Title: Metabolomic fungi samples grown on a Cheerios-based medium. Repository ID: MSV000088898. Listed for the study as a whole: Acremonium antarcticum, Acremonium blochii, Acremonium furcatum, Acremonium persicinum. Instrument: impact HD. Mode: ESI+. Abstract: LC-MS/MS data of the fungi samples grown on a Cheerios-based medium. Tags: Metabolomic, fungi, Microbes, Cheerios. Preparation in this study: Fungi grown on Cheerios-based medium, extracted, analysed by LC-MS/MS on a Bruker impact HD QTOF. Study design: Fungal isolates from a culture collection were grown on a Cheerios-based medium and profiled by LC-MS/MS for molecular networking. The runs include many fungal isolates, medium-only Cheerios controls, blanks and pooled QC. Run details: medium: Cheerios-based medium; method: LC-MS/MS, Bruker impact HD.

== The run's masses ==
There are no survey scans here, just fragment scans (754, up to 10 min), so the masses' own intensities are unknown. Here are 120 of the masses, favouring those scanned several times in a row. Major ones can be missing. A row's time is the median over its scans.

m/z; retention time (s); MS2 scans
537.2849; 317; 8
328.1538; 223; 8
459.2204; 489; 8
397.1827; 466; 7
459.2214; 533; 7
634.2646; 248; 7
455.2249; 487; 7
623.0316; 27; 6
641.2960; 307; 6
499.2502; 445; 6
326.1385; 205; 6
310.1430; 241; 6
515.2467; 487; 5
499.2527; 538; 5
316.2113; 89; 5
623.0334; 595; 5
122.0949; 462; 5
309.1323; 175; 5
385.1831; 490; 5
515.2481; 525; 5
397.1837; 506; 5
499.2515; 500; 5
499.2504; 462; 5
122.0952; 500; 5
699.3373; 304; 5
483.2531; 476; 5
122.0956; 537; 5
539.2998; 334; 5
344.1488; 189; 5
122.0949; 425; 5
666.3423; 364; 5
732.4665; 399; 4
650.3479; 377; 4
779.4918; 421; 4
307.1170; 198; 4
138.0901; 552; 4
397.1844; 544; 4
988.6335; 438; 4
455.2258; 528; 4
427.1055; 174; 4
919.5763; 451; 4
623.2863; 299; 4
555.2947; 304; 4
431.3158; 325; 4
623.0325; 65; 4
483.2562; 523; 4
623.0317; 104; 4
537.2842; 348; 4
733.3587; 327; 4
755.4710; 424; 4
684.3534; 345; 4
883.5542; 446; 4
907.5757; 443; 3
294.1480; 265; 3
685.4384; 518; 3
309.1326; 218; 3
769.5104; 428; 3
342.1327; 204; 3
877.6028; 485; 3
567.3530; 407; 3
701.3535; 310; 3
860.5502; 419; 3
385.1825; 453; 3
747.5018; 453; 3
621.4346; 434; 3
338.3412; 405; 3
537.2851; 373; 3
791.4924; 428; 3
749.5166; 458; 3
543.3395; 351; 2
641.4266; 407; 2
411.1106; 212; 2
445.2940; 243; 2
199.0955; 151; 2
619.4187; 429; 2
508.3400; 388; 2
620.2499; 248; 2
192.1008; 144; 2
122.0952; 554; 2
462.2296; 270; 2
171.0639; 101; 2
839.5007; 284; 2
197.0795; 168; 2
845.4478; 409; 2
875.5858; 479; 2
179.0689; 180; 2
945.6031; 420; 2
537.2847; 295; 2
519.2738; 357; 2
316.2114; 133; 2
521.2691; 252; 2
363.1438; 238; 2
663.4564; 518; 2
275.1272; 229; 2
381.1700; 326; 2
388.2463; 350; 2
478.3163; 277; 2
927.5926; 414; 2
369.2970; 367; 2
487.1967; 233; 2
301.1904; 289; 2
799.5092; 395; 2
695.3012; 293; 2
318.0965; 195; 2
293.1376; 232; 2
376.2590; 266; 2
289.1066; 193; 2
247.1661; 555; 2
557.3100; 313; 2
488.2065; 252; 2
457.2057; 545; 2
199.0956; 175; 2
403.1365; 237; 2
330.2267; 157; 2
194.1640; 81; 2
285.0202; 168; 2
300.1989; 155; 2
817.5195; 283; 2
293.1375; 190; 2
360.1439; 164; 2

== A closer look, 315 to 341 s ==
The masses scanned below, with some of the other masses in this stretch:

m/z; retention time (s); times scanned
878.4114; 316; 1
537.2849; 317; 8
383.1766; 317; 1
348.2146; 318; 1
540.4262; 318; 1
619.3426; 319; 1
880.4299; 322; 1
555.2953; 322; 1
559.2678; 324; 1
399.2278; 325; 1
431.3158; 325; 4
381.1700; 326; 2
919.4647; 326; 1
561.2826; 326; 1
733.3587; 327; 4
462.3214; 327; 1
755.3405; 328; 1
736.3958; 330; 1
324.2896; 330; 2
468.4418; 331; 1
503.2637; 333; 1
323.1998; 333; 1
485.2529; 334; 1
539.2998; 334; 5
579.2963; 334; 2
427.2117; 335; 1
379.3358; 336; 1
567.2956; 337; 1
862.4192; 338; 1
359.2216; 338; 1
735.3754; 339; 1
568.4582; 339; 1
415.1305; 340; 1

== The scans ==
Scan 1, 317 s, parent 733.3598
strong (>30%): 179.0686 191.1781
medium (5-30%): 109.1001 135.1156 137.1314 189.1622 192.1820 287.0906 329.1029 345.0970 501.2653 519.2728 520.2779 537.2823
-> By mass alone: 137.1314 C10H17+, 135.1156 C10H15+, 109.1001 C8H13+. Formula: undetermined. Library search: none.

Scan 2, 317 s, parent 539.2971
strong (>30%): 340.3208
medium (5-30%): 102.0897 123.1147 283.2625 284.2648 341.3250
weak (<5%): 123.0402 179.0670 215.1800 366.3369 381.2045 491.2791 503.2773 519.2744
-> Tentative composition C32H43O7+. A better scan would help confirm this. Much of the strong signal is not assigned to this ion.

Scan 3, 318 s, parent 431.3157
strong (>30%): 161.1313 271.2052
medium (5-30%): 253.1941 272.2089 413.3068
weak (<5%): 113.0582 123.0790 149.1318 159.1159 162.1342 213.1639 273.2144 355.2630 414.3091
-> The ion is C27H43O4+. A better scan would help confirm this.

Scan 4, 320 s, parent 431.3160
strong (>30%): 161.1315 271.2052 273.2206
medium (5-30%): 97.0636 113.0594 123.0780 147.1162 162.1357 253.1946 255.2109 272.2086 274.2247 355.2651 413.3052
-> The ion is C27H43O4+. A better scan would help confirm this.

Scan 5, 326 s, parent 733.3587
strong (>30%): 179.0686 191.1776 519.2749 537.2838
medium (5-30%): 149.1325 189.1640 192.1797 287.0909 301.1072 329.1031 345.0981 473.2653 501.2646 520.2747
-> Formula: undetermined. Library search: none.

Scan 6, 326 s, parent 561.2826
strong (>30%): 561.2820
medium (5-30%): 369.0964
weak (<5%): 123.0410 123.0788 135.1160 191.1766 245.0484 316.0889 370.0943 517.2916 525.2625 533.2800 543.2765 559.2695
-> Precursor loses CO2 to 517.2916. By mass alone: 135.1160 C10H15+. Formula: undetermined. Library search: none.

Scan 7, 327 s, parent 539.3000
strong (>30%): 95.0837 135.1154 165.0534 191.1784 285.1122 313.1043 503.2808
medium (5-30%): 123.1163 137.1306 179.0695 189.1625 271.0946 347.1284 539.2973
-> Tentative composition C32H43O7+.
Fragment ions: 123.1163 C9H15+ | 135.1154 C10H15+ | 137.1306 C10H17+ | 165.0534 C9H9O3+ | 179.0695 C10H11O3+ | 189.1625 C14H21+ | 191.1784 C14H23+ | 271.0946 C16H15O4+ | 313.1043 C18H17O5+ | 539.2973 precursor

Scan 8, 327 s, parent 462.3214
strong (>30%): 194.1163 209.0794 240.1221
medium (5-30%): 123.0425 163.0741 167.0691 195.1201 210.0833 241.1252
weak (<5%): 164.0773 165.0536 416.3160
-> Likely CCCCCC1CCC(C)CCCCC(=O)N(C)C(Cc2ccc(OCCO)cc2)C(=O)O1 (C27H43NO5, [M+H]+).
Fragment ions: 163.0741 C10H11O2+ | 167.0691 C9H11O3+ | 194.1163 C11H16NO2+ | 209.0794 C11H13O4+ | 240.1221 C12H18NO4+
Candidates for C27H43NO5 [M+H]+, with the chance of each: CCCCCC1CCC(C)CCCCC(=O)N(C)C(Cc2ccc(OCCO)cc2)C(=O)O1: 0.71 | none of these: 0.29

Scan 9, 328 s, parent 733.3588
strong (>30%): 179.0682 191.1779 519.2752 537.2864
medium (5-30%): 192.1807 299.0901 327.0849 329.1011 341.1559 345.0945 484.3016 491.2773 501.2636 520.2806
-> Formula: undetermined. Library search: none.

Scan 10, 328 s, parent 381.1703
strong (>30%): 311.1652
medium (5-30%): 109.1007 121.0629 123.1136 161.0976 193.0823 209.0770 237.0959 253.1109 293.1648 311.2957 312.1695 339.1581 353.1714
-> Tentative composition C23H25O5+. A better scan would help confirm this.

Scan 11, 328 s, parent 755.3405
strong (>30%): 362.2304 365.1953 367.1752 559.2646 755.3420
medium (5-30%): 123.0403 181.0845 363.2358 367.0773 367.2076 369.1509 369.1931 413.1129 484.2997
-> Formula: undetermined. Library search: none.

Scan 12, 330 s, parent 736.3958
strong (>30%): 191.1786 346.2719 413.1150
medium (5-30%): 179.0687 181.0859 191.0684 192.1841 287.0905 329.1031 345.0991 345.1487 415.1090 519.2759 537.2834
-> Formula: undetermined. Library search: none.

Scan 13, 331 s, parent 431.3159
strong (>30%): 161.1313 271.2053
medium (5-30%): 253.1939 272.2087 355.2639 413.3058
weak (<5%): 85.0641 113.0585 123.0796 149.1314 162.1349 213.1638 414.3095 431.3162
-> Tentative composition C27H43O4+. A better scan would help confirm this.

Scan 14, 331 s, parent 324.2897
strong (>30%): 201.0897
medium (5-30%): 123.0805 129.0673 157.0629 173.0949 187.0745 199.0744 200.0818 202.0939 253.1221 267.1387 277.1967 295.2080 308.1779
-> Tentative composition C20H38NO2+. Much of the strong signal is not assigned to this ion.

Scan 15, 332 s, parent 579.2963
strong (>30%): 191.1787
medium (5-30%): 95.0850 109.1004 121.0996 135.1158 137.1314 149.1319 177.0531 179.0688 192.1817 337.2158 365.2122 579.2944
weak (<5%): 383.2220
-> Tentative formulas, best first: C31H47O8S+ 0.59. Top candidate: [M+H]+ of C31H46O8S. Under C31H47O8S+: peaks explained: 383.2220 C21H35O4S+, 337.2158 C20H33O2S+, 191.1787 C14H23+, 179.0688 C10H11O3+, 177.0531 C10H9O3+, 149.1319 C11H17+, 137.1314 C10H17+, 135.1158 C10H15+, 121.0996 C9H13+, 109.1004 C8H13+, 95.0850 C7H11+. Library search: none.

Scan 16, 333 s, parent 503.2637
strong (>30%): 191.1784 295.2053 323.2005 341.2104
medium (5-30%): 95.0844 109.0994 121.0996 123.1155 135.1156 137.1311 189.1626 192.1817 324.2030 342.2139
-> Likely yanuthone D, CC(C)=CCCC(C)=CCCC(C)=CCC12OC1C(=O)C(COC(=O)CC(C)(O)CC(=O)O)=CC2=O or a close isomer (C28H38O8, [M+H]+).
Fragment ions: 95.0844 C7H11+ | 109.0994 C8H13+ | 121.0996 C9H13+ | 123.1155 C9H15+ | 135.1156 C10H15+ | 137.1311 C10H17+ | 189.1626 C14H21+ | 191.1784 C14H23+
Candidates for C28H38O8 [M+H]+, with the chance of each: yanuthone D, CC(C)=CCCC(C)=CCCC(C)=CCC12OC1C(=O)C(COC(=O)CC(C)(O)CC(=O)O)=CC2=O: 0.28 | none of these: 0.72

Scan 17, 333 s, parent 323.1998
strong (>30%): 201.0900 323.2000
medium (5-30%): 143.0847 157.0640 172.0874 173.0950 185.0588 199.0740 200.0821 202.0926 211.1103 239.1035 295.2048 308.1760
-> Tentative composition C22H27O2+.
Fragment ions: 143.0847 C11H11+ | 157.0640 C11H9O+ | 172.0874 C12H12O+• | 173.0950 C12H13O+ | 185.0588 C12H9O2+ | 199.0740 C13H11O2+ | 200.0821 C13H12O2+• | 201.0900 C13H13O2+ | 211.1103 C15H15O+ | 239.1035 C16H15O2+ loss of C6H12 | 295.2048 C21H27O+ loss of CO | 308.1760 C21H24O2+• | 323.2000 precursor

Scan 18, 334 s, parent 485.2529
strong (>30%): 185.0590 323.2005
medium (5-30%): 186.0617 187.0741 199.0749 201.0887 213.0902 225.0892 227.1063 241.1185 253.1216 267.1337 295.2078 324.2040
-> The ion is C28H37O7+. This ion alone may not settle the call.

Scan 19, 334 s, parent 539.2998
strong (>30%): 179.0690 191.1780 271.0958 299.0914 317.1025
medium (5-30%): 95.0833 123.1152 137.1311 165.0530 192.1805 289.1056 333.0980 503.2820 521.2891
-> Tentative composition C32H43O7+. A better scan would help confirm this.

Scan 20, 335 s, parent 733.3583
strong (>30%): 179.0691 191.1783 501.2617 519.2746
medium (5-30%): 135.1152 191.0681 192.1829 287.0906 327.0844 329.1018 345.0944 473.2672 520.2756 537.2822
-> By mass alone: 135.1152 C10H15+. Formula: undetermined. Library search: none.

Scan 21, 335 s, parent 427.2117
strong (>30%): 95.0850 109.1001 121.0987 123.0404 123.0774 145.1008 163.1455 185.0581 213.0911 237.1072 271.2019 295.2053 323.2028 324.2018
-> By mass alone: 145.1008 C11H13+, 109.1001 C8H13+, 95.0850 C7H11+. Formula: undetermined. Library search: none.

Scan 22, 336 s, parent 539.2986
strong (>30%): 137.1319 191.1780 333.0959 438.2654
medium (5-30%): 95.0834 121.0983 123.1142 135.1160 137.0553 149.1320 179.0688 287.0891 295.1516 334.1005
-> Tentative composition C32H43O7+.

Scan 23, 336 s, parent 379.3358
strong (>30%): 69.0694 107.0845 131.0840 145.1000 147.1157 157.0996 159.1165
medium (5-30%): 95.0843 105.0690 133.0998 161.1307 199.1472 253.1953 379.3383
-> The ion is C28H43+.
Fragment ions: 69.0694 C5H9+ | 95.0843 C7H11+ | 105.0690 C8H9+ | 107.0845 C8H11+ | 131.0840 C10H11+ | 133.0998 C10H13+ | 145.1000 C11H13+ | 147.1157 C11H15+ | 157.0996 C12H13+ | 159.1165 C12H15+ | 161.1307 C12H17+ | 199.1472 C15H19+
Candidates, with the chance of each: Ergosterol, CC(C)C(C)C=CC(C)C1CCC2C3=CC=C4CC(O)CCC4(C)C3CCC21C as [M+H-H2O]+: 0.26 | CC(C)C(C)C=CC(C)C1CCC2C3C(O)C=C4CC(O)CCC4(C)C3CCC12C as [M+H-2H2O]+: 0.08 | CC1=C(C=CC2=CCCC3(C)C2CCC3C(C)C=CC(C)C(C)C)CC(O)CC1 as [M+H-H2O]+: 0.04 | ergosta-7,22-diene-3beta,6beta-diol, CC(C)C(C)C=CC(C)C1CCC2C3=CC(O)C4CC(O)CCC4(C)C3CCC21C as [M+H-2H2O]+: 0.03 | none of these: 0.59

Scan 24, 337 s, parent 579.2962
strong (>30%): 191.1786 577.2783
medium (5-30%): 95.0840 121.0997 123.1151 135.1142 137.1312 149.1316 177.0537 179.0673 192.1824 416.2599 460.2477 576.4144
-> By mass alone: 149.1316 C11H17+, 137.1312 C10H17+, 123.1151 C9H15+, 121.0997 C9H13+, 95.0840 C7H11+. Formula: undetermined. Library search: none.

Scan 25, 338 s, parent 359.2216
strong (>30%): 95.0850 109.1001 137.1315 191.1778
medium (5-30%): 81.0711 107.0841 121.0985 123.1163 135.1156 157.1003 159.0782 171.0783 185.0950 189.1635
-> Ion C22H31O4+, likely [M+H]+ of C22H30O4; structure open.
Fragment ions: 95.0850 C7H11+ | 107.0841 C8H11+ | 109.1001 C8H13+ | 123.1163 C9H15+ | 135.1156 C10H15+ | 137.1315 C10H17+ | 157.1003 C12H13+ | 171.0783 C12H11O+ | 185.0950 C13H13O+ | 191.1778 C14H23+

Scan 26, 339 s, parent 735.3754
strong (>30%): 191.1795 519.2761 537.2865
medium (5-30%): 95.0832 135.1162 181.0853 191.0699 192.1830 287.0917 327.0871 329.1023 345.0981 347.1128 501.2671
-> By mass alone: 135.1162 C10H15+. Formula: undetermined. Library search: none.

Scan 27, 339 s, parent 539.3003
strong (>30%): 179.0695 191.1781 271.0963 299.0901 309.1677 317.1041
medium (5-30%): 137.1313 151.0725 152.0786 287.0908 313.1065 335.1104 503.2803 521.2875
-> Tentative composition C32H43O7+. A better scan would help confirm this.
Fragment ions: 137.1313 C10H17+ | 179.0695 C10H11O3+ | 191.1781 C14H23+ | 299.0901 C17H15O5+ | 309.1677 C17H25O5+ | 335.1104 C17H19O7+ | 521.2875 C32H41O6+ loss of H2O

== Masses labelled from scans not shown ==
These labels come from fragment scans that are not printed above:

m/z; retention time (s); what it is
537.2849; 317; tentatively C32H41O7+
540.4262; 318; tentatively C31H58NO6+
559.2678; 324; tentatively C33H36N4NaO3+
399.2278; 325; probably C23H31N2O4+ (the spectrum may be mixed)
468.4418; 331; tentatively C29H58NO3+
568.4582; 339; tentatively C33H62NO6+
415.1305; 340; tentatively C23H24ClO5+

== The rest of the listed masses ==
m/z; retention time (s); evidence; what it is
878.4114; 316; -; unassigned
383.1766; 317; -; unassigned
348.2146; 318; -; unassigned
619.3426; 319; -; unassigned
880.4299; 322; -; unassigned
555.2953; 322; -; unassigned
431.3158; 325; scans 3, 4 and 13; probably C27H43O4+
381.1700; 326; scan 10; tentatively C23H25O5+
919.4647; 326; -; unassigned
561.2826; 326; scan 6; unassigned
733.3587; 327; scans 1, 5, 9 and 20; unassigned
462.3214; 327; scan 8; likely CCCCCC1CCC(C)CCCCC(=O)N(C)C(Cc2ccc(OCCO)cc2)C(=O)O1, C27H43NO5 [M+H]+
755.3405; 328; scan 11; unassigned
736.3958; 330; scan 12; unassigned
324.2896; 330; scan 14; tentatively C20H38NO2+ (the spectrum may be mixed)
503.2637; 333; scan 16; likely yanuthone D or an isomer, C28H38O8 [M+H]+
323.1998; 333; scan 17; tentatively C22H27O2+
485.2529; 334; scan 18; probably C28H37O7+
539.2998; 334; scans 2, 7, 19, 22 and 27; tentatively C32H43O7+ (the spectrum may be mixed)
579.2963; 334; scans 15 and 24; unassigned
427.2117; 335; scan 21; unassigned
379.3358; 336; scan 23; C28H43+
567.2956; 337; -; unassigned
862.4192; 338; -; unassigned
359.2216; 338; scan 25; probably C22H30O4 [M+H]+
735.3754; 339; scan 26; unassigned